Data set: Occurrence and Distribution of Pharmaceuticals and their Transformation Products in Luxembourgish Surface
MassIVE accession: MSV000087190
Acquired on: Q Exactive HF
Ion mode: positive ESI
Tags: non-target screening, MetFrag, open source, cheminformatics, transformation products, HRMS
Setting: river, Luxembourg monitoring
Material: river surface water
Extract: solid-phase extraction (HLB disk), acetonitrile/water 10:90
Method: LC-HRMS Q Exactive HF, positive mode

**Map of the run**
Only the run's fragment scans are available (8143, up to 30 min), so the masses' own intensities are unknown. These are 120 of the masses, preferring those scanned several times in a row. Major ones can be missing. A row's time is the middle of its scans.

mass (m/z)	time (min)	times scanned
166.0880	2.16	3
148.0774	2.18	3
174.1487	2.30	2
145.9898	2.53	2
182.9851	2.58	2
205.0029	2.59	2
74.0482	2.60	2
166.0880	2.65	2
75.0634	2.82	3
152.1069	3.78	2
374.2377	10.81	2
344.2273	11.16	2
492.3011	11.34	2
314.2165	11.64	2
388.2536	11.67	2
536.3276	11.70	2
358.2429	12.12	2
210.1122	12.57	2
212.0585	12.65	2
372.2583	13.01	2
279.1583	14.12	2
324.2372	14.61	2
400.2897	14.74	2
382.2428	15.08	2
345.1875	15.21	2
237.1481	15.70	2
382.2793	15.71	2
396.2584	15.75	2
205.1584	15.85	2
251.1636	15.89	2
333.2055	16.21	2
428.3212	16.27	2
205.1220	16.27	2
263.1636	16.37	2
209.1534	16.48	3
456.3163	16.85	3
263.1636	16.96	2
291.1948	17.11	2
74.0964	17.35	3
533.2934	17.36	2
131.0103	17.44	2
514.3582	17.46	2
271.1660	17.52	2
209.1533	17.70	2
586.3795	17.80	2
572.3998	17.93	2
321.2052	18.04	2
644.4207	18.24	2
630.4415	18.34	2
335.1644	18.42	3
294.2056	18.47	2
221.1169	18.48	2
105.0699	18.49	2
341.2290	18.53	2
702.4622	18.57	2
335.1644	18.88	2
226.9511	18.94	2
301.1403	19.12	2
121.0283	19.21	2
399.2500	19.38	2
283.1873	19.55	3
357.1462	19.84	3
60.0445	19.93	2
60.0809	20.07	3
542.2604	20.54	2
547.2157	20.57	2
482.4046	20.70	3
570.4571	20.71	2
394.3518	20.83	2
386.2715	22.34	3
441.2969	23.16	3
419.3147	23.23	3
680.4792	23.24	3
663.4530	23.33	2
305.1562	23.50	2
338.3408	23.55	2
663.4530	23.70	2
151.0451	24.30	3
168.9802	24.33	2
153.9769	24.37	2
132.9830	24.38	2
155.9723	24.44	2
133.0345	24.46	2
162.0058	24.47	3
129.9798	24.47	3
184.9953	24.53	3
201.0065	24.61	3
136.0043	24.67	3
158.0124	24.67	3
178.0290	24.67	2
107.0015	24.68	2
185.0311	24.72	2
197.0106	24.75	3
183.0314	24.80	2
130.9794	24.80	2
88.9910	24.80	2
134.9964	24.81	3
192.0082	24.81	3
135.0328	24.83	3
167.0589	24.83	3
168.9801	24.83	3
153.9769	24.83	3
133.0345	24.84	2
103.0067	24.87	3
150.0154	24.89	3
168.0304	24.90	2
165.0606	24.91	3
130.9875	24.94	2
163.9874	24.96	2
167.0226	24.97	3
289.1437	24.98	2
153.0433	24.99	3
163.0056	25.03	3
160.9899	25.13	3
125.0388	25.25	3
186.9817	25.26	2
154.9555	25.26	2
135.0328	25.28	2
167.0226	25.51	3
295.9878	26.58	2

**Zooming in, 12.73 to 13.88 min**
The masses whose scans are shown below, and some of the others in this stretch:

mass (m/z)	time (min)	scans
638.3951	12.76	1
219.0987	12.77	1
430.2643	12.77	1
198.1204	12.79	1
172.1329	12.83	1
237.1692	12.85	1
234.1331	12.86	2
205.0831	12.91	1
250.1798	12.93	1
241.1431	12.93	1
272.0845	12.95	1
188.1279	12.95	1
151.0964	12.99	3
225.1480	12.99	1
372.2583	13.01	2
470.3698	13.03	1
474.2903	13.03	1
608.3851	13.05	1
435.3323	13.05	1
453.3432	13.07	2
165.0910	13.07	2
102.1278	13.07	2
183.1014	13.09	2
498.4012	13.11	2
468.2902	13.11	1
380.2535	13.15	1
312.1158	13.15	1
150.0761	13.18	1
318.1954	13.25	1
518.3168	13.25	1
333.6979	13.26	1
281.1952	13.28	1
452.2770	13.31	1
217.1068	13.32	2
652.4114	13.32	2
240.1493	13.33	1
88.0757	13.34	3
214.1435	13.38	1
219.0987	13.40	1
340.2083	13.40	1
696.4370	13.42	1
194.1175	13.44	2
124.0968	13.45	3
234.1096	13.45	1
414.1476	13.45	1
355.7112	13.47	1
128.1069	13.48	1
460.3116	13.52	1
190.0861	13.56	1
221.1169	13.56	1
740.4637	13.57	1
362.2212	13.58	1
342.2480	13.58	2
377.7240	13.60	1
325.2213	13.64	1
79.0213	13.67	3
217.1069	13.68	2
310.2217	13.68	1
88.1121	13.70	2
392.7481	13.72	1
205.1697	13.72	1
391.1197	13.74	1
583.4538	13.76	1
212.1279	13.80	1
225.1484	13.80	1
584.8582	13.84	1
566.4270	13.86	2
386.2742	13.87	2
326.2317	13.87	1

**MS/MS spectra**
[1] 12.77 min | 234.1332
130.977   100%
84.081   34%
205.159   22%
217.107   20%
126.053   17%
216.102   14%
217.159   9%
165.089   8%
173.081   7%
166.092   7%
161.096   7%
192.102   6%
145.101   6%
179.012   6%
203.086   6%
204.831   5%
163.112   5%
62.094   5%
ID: Tentative composition C10H20NO5+.

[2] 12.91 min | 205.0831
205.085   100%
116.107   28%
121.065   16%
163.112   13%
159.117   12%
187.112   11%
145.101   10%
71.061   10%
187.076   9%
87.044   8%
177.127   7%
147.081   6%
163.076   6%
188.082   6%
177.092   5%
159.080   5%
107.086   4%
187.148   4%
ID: Ion formula C10H14NaO3+; adduct and structure open. Another ion of the same compound would help confirm this.

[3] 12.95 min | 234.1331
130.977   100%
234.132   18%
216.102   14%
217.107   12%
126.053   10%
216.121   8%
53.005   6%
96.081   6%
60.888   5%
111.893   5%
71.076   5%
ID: Tentative composition C10H20NO5+. A better scan would help confirm this.

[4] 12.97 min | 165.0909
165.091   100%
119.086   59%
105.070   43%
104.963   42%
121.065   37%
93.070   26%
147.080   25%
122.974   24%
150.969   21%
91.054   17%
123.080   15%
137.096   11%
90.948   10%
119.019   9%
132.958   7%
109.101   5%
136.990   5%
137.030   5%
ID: C10H13O2+; most likely C10H12O2 as [M+H]+. No structure assigned. Confidence 0.81.
Assigned peaks: 91.054: C7H7+ loss of C3H6O2; 93.070: C7H9+ loss of C3H4O2; 105.070: C8H9+ loss of C2H4O2; 109.101: C8H13+ loss of C2O2; 119.086: C9H11+ loss of CH2O2; 121.065: C8H9O+ loss of C2H4O; 123.080: C8H11O+ loss of C2H2O; 137.096: C9H13O+ loss of CO; 147.080: C10H11O+ loss of H2O; 165.091: C10H13O2+ (precursor)

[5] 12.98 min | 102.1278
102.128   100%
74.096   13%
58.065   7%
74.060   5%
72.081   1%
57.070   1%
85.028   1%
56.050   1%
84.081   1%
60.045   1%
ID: [M+H]+ of C6H15N, probably Triethylamine, CCN(CC)CC. Confidence 0.75. Class: Organonitrogen compounds.
Assigned peaks: 57.070: C4H9+ loss of C2H7N; 58.065: C3H8N+ loss of C3H8; 72.081: C4H10N+ loss of C2H6; 74.096: C4H12N+ loss of C2H4; 102.128: C6H16N+ (precursor)
Possible structures for C6H15N [M+H]+ (probability): Triethylamine, CCN(CC)CC: 0.75; something else: 0.25

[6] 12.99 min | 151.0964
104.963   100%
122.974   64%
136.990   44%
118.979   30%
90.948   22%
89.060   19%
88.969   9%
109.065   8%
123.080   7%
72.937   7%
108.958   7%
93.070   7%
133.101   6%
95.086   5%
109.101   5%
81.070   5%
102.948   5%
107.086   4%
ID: C6H15O4+; most likely C6H14O4 as [M+H]+. No structure assigned. Some main peaks are unassigned, so the spectrum may be mixed.

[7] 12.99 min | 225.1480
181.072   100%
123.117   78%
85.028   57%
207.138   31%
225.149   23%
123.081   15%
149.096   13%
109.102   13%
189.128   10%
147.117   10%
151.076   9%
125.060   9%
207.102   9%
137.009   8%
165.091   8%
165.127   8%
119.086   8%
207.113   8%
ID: C13H21O3+; most likely C13H20O3 as [M+H]+. No structure assigned. Confidence 0.86.
Assigned peaks: 85.028: C4H5O2+; 109.102: C8H13+; 119.086: C9H11+; 123.081: C8H11O+; 123.117: C9H15+; 125.060: C7H9O2+; 147.117: C11H15+ loss of C2H6O3; 149.096: C10H13O+ loss of C3H8O2; 151.076: C9H11O2+ loss of C4H10O; 165.091: C10H13O2+ loss of C3H8O; 165.127: C11H17O+ loss of C2H4O2; 189.128: C13H17O+ loss of 2 H2O; 207.138: C13H19O2+ loss of H2O; 225.149: C13H21O3+ (precursor)

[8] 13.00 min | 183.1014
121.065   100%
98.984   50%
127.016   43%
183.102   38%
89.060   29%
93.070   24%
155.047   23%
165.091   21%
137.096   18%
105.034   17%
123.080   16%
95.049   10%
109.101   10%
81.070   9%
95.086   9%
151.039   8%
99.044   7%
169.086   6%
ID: C10H15O3+; most likely C10H14O3 as [M+H]+. No structure assigned. Confidence 0.82.
Assigned peaks: 81.070: C6H9+; 89.060: C4H9O2+ loss of C6H6O; 93.070: C7H9+ loss of C3H6O3; 95.049: C6H7O+ loss of C4H8O2; 95.086: C7H11+ loss of C3H4O3; 99.044: C5H7O2+ loss of C5H8O; 105.034: C7H5O+; 109.101: C8H13+ loss of C2H2O3; 121.065: C8H9O+ loss of C2H6O2; 123.080: C8H11O+ loss of C2H4O2; 137.096: C9H13O+ loss of CH2O2; 165.091: C10H13O2+ loss of H2O; 169.086: C9H13O3+ loss of CH2; 183.102: C10H15O3+ (precursor)
Possible structures for C10H14O3 [M+H]+ (probability): 2-(2-phenoxyethoxy)ethanol, OCCOCCOc1ccccc1: 0.22; something else: 0.78

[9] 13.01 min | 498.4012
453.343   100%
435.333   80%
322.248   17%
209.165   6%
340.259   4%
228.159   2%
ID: Neutral losses: C2H7N to 453.343. No formula scored well. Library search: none.

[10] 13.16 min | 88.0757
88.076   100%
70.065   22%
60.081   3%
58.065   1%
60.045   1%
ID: C4H10NO+; most likely C4H9NO as [M+H]+. No structure assigned. Confidence 0.79.
Assigned peaks: 60.081: C3H10N+ loss of CO; 70.065: C4H8N+ loss of H2O; 88.076: C4H10NO+ (precursor)
Possible structures for C4H9NO [M+H]+ (probability): 2-methylazetidin-2-ol, CC1(O)CCN1: 0.04; 3-aminobut-3-en-2-ol, C=C(N)C(C)O: 0.04; 1-imino-2-methylpropan-2-ol, CC(C)(O)C=N: 0.03; something else: 0.89

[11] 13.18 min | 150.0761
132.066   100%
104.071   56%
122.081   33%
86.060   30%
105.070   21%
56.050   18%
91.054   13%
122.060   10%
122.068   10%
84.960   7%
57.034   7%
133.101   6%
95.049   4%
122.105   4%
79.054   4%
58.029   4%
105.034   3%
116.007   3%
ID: Neutral losses: H2O to 132.066, CO to 122.081, CH2O2 to 104.071, CH2O2 + H2O to 86.060. Formula candidates: C5H12NO4+, score 0.93. Top candidate: [M+H]+ of C5H11NO4. If C5H12NO4+: fragments: 132.066 C5H10NO3+, 122.081 C4H12NO3+, 104.071 C4H10NO2+, 86.060 C4H8NO+, 57.034 C3H5O+, 56.050 C3H6N+. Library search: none.

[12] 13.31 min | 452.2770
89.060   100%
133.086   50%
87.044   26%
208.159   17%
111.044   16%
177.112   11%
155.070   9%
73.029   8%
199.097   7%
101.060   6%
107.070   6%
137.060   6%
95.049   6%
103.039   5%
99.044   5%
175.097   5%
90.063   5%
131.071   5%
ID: Formula candidates: C21H43NO7P+, score 0.70. Top candidate: [M+H]+ of C21H42NO7P. If C21H43NO7P+: assigned ions: 199.097 C10H15O4+, 177.112 C8H17O4+, 175.097 C8H15O4+, 155.070 C8H11O3+, 137.060 C8H9O2+, 133.086 C6H13O3+, 131.071 C6H11O3+, 111.044 C6H7O2+, 107.070 C4H11O3+, 103.039 C4H7O3+, 101.060 C5H9O2+, 99.044 C5H7O2+, 95.049 C6H7O+, 89.060 C4H9O2+, 87.044 C4H7O2+, 73.029 C3H5O2+. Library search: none.

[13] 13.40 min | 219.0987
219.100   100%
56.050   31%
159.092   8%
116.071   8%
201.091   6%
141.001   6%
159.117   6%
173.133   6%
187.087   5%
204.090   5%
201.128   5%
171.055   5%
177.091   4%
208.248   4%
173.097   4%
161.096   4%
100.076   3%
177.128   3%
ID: Ion formula C11H16NaO3+; adduct and structure open. Another ion of the same compound would help confirm this.

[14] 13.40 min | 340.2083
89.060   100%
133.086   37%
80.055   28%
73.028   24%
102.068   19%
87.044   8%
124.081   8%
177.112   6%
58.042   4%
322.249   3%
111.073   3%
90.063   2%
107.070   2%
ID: Low-mass fragments fit 133.086 C6H13O3+, 89.060 C4H9O2+, 87.044 C4H7O2+, 73.028 C3H5O2+. No formula scored well. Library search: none.

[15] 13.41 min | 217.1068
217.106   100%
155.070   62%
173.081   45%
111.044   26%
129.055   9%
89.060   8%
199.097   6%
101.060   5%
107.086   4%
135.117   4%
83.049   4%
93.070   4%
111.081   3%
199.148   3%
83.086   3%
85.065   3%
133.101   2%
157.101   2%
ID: Tentatively Lactone G (AA-DEG), O=C1CCCCC(=O)OCCOCCO1 or a related isomer (C10H16O5, [M+H]+). Confidence 0.61.
Assigned peaks: 83.049: C5H7O+; 83.086: C6H11+; 85.065: C5H9O+; 89.060: C4H9O2+; 93.070: C7H9+; 101.060: C5H9O2+; 107.086: C8H11+; 111.044: C6H7O2+; 111.081: C7H11O+; 129.055: C6H9O3+ loss of C4H8O2; 155.070: C8H11O3+ loss of C2H6O2; 173.081: C8H13O4+ loss of C2H4O; 199.097: C10H15O4+ loss of H2O; 217.106: C10H17O5+ (precursor)
Possible structures for C10H16O5 [M+H]+ (probability): Lactone G (AA-DEG), O=C1CCCCC(=O)OCCOCCO1: 0.46; something else: 0.54

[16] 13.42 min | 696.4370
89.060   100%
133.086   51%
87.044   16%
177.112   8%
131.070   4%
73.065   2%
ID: [M+NH4]+ of C30H62O16, probably HO-PEG15-OH, OCCOCCOCCOCCOCCOCCOCCOCCOCCOCCOCCOCCOCCOCCOCCO. Confidence 0.89. Class: Organooxygen compounds.
Assigned peaks: 87.044: C4H7O2+; 89.060: C4H9O2+ (piece *CCOCCO); 133.086: C6H13O3+ (piece *CCOCCOCCO); 177.112: C8H17O4+ (piece *CCOCCOCCOCCO)
Possible structures for C30H62O16 [M+NH4]+ (probability): HO-PEG15-OH, OCCOCCOCCOCCOCCOCCOCCOCCOCCOCCOCCOCCOCCOCCOCCO: 0.89; something else: 0.11

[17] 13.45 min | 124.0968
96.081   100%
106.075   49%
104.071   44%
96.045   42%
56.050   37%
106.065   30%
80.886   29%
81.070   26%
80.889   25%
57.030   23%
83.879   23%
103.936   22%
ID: No formula scored well. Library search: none.

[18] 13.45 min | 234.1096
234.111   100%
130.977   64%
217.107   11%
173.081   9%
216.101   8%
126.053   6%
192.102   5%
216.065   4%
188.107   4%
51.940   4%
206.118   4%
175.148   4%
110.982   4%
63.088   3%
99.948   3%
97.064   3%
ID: Ion formula C11H17NNaO3+; adduct and structure open. Another ion of the same compound would help confirm this.

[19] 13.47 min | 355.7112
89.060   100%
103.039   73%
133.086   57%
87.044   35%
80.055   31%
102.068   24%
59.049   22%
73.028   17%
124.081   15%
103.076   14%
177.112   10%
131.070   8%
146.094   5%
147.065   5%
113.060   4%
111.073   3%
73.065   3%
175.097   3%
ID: Low-mass fragments fit 133.086 C6H13O3+, 103.076 C5H11O2+, 103.039 C4H7O3+, 89.060 C4H9O2+, 87.044 C4H7O2+, 73.028 C3H5O2+, 59.049 C3H7O+. No formula scored well. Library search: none.

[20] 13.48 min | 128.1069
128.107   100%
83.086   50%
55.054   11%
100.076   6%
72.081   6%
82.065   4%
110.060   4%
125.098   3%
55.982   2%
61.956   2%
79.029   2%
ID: [M+H]+ of C7H13NO; best candidate, uncertain: N-Cyclohexylformamide, O=CNC1CCCCC1. Confidence 0.59.
Assigned peaks: 55.054: C4H7+ loss of C3H7NO; 72.081: C4H10N+ loss of C3H4O; 82.065: C5H8N+ loss of C2H6O; 83.086: C6H11+ loss of CH3NO; 100.076: C5H10NO+ loss of C2H4; 128.107: C7H14NO+ (precursor)
Possible structures for C7H13NO [M+H]+ (probability): N-Cyclohexylformamide, O=CNC1CCCCC1: 0.59; something else: 0.41

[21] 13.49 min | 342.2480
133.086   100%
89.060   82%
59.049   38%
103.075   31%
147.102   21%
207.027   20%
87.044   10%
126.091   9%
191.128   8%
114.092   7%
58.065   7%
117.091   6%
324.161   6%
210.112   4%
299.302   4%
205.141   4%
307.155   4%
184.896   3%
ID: C15H36NO7+; most likely C15H32O7 as [M+NH4]+. No structure assigned. Confidence 0.89. Class: Organooxygen compounds.
Assigned peaks: 59.049: C3H7O+; 87.044: C4H7O2+; 89.060: C4H9O2+; 103.075: C5H11O2+; 117.091: C6H13O2+; 133.086: C6H13O3+; 147.102: C7H15O3+
Possible structures for C15H32O7 [M+NH4]+ (probability): CC(CO)OCC(C)OCC(C)OCCOCCOCCO (in silico): 0.06; CC(O)COC(C)COC(C)COCCOCCOCCO (in silico): 0.06; CCOCCOCCOCCOCCOCCOCCOC: 0.06; something else: 0.82

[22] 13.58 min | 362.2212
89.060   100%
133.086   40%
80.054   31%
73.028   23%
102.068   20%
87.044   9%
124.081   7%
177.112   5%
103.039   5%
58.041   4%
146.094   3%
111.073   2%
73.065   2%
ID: Low-mass fragments fit 103.039 C4H7O3+, 89.060 C4H9O2+, 87.044 C4H7O2+, 73.028 C3H5O2+. No formula scored well. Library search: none.

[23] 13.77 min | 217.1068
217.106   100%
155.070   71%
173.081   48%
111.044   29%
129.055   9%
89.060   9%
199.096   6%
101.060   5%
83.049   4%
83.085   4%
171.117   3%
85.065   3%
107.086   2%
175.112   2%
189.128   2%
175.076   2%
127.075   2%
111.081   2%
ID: Tentatively Lactone G (AA-DEG), O=C1CCCCC(=O)OCCOCCO1 or a related isomer (C10H16O5, [M+H]+). Confidence 0.61.
Assigned peaks: 83.049: C5H7O+; 83.085: C6H11+; 85.065: C5H9O+; 89.060: C4H9O2+; 101.060: C5H9O2+; 111.044: C6H7O2+; 129.055: C6H9O3+ loss of C4H8O2; 155.070: C8H11O3+ loss of C2H6O2; 173.081: C8H13O4+ loss of C2H4O; 199.096: C10H15O4+ loss of H2O; 217.106: C10H17O5+ (precursor)
Possible structures for C10H16O5 [M+H]+ (probability): Lactone G (AA-DEG), O=C1CCCCC(=O)OCCOCCO1: 0.46; something else: 0.54

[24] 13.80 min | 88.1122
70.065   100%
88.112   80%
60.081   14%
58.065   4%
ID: C5H14N+; most likely C5H13N as [M+H]+. No structure assigned.

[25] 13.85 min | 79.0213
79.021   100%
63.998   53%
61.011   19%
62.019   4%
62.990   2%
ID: Dimethyl sulfoxide, C[S+](C)[O-]; C2H6OS, [M+H]+. No standard was run. Confidence 0.90.
Assigned peaks: 61.011: C2H5S+ loss of H2O; 79.021: C2H7OS+ (precursor)
Possible structures for C2H6OS [M+H]+ (probability): Dimethyl sulfoxide, C[S+](C)[O-]: 0.90; something else: 0.10

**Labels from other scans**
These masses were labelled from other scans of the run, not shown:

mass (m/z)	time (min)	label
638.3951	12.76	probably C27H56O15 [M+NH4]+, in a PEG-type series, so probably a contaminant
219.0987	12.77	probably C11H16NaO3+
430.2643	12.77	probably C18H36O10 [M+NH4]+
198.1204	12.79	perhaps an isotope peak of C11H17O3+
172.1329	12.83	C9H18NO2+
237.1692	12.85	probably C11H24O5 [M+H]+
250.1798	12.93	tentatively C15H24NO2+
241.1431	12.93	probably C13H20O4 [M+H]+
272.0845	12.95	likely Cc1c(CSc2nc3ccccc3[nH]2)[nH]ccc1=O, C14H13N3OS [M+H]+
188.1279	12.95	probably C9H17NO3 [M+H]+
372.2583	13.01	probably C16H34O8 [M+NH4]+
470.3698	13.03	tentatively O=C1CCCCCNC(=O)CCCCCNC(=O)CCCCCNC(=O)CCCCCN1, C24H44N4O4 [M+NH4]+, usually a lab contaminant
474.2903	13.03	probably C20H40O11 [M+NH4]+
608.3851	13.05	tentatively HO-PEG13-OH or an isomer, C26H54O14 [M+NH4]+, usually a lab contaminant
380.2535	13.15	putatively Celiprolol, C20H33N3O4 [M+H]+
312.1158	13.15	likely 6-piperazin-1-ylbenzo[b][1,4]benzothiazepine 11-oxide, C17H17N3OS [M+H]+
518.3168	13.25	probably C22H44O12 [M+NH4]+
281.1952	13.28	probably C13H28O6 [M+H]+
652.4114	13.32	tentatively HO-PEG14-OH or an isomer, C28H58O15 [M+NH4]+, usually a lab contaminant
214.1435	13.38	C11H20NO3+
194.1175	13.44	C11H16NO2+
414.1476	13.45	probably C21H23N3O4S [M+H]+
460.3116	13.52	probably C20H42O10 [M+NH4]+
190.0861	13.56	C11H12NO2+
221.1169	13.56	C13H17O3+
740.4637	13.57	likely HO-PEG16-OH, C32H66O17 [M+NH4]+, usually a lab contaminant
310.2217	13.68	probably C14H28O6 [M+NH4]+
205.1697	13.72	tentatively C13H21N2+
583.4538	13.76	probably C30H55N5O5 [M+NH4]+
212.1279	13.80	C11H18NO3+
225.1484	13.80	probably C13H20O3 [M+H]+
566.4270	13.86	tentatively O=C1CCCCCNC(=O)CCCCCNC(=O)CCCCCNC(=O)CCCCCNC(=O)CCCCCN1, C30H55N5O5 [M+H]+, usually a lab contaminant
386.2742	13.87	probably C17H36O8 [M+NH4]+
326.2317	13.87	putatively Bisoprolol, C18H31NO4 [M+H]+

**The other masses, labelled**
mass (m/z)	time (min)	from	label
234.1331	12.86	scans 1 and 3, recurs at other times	tentatively C10H20NO5+ (perhaps background, or a peak's tail)
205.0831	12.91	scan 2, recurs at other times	probably C10H14NaO3+ (perhaps background, or a peak's tail)
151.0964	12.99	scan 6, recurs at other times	probably C6H14O4 [M+H]+ (the spectrum may be mixed) (perhaps background, or a peak's tail)
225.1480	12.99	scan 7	probably C13H20O3 [M+H]+
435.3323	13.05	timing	probably [M+H-H2O]+ of the molecule that gives 470.3698 (tentatively O=C1CCCCCNC(=O)CCCCCNC(=O)CCCCCNC(=O)CCCCCN1), usually a lab contaminant
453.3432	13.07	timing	probably [M+H]+ of the molecule that gives 470.3698 (tentatively O=C1CCCCCNC(=O)CCCCCNC(=O)CCCCCNC(=O)CCCCCN1), usually a lab contaminant
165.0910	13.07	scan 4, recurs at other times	probably C10H12O2 [M+H]+ (perhaps background, or a peak's tail)
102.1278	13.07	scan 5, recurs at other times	likely Triethylamine, C6H15N [M+H]+, usually a lab contaminant (perhaps background, or a peak's tail)
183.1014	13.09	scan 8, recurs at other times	probably C10H14O3 [M+H]+ (perhaps background, or a peak's tail)
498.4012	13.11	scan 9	unknown
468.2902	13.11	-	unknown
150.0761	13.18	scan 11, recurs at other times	unknown (perhaps background, or a peak's tail)
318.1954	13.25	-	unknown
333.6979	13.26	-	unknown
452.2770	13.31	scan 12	unknown
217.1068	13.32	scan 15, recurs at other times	tentatively Lactone G (AA-DEG) or an isomer, C10H16O5 [M+H]+, usually a lab contaminant (perhaps background, or a peak's tail)
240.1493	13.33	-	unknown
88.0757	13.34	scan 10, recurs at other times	probably C4H9NO [M+H]+ (perhaps background, or a peak's tail)
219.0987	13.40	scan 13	probably C11H16NaO3+
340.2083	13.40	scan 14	unknown
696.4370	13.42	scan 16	likely HO-PEG15-OH, C30H62O16 [M+NH4]+, usually a lab contaminant
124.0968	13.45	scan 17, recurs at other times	unknown (perhaps background, or a peak's tail)
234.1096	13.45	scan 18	probably C11H17NNaO3+
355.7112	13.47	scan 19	unknown
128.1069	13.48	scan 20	tentatively N-Cyclohexylformamide, C7H13NO [M+H]+
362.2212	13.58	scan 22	unknown
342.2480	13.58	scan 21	probably C15H32O7 [M+NH4]+
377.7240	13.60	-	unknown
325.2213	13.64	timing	probably [M+H]+ of the molecule that gives 342.2480 (C15H32O7)
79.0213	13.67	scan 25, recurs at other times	Dimethyl sulfoxide, C2H6OS [M+H]+, usually a lab contaminant (perhaps background, or a peak's tail)
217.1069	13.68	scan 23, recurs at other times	tentatively Lactone G (AA-DEG) or an isomer, C10H16O5 [M+H]+, usually a lab contaminant (perhaps background, or a peak's tail)
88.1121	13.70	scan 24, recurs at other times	probably C5H13N [M+H]+ (perhaps background, or a peak's tail)
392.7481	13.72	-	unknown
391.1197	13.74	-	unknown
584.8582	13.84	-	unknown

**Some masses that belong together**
- At 13.03 min, 3 masses probably come from one molecule, tentatively O=C1CCCCCNC(=O)CCCCCNC(=O)CCCCCNC(=O)CCCCCN1 (C24H44N4O4), usually a lab contaminant: 470.3698 [M+NH4]+, 453.3432 [M+H]+ and 435.3323 [M+H-H2O]+.
- At 13.58 min, 2 masses probably come from one molecule, C15H32O7: 342.2480 [M+NH4]+ and 325.2213 [M+H]+.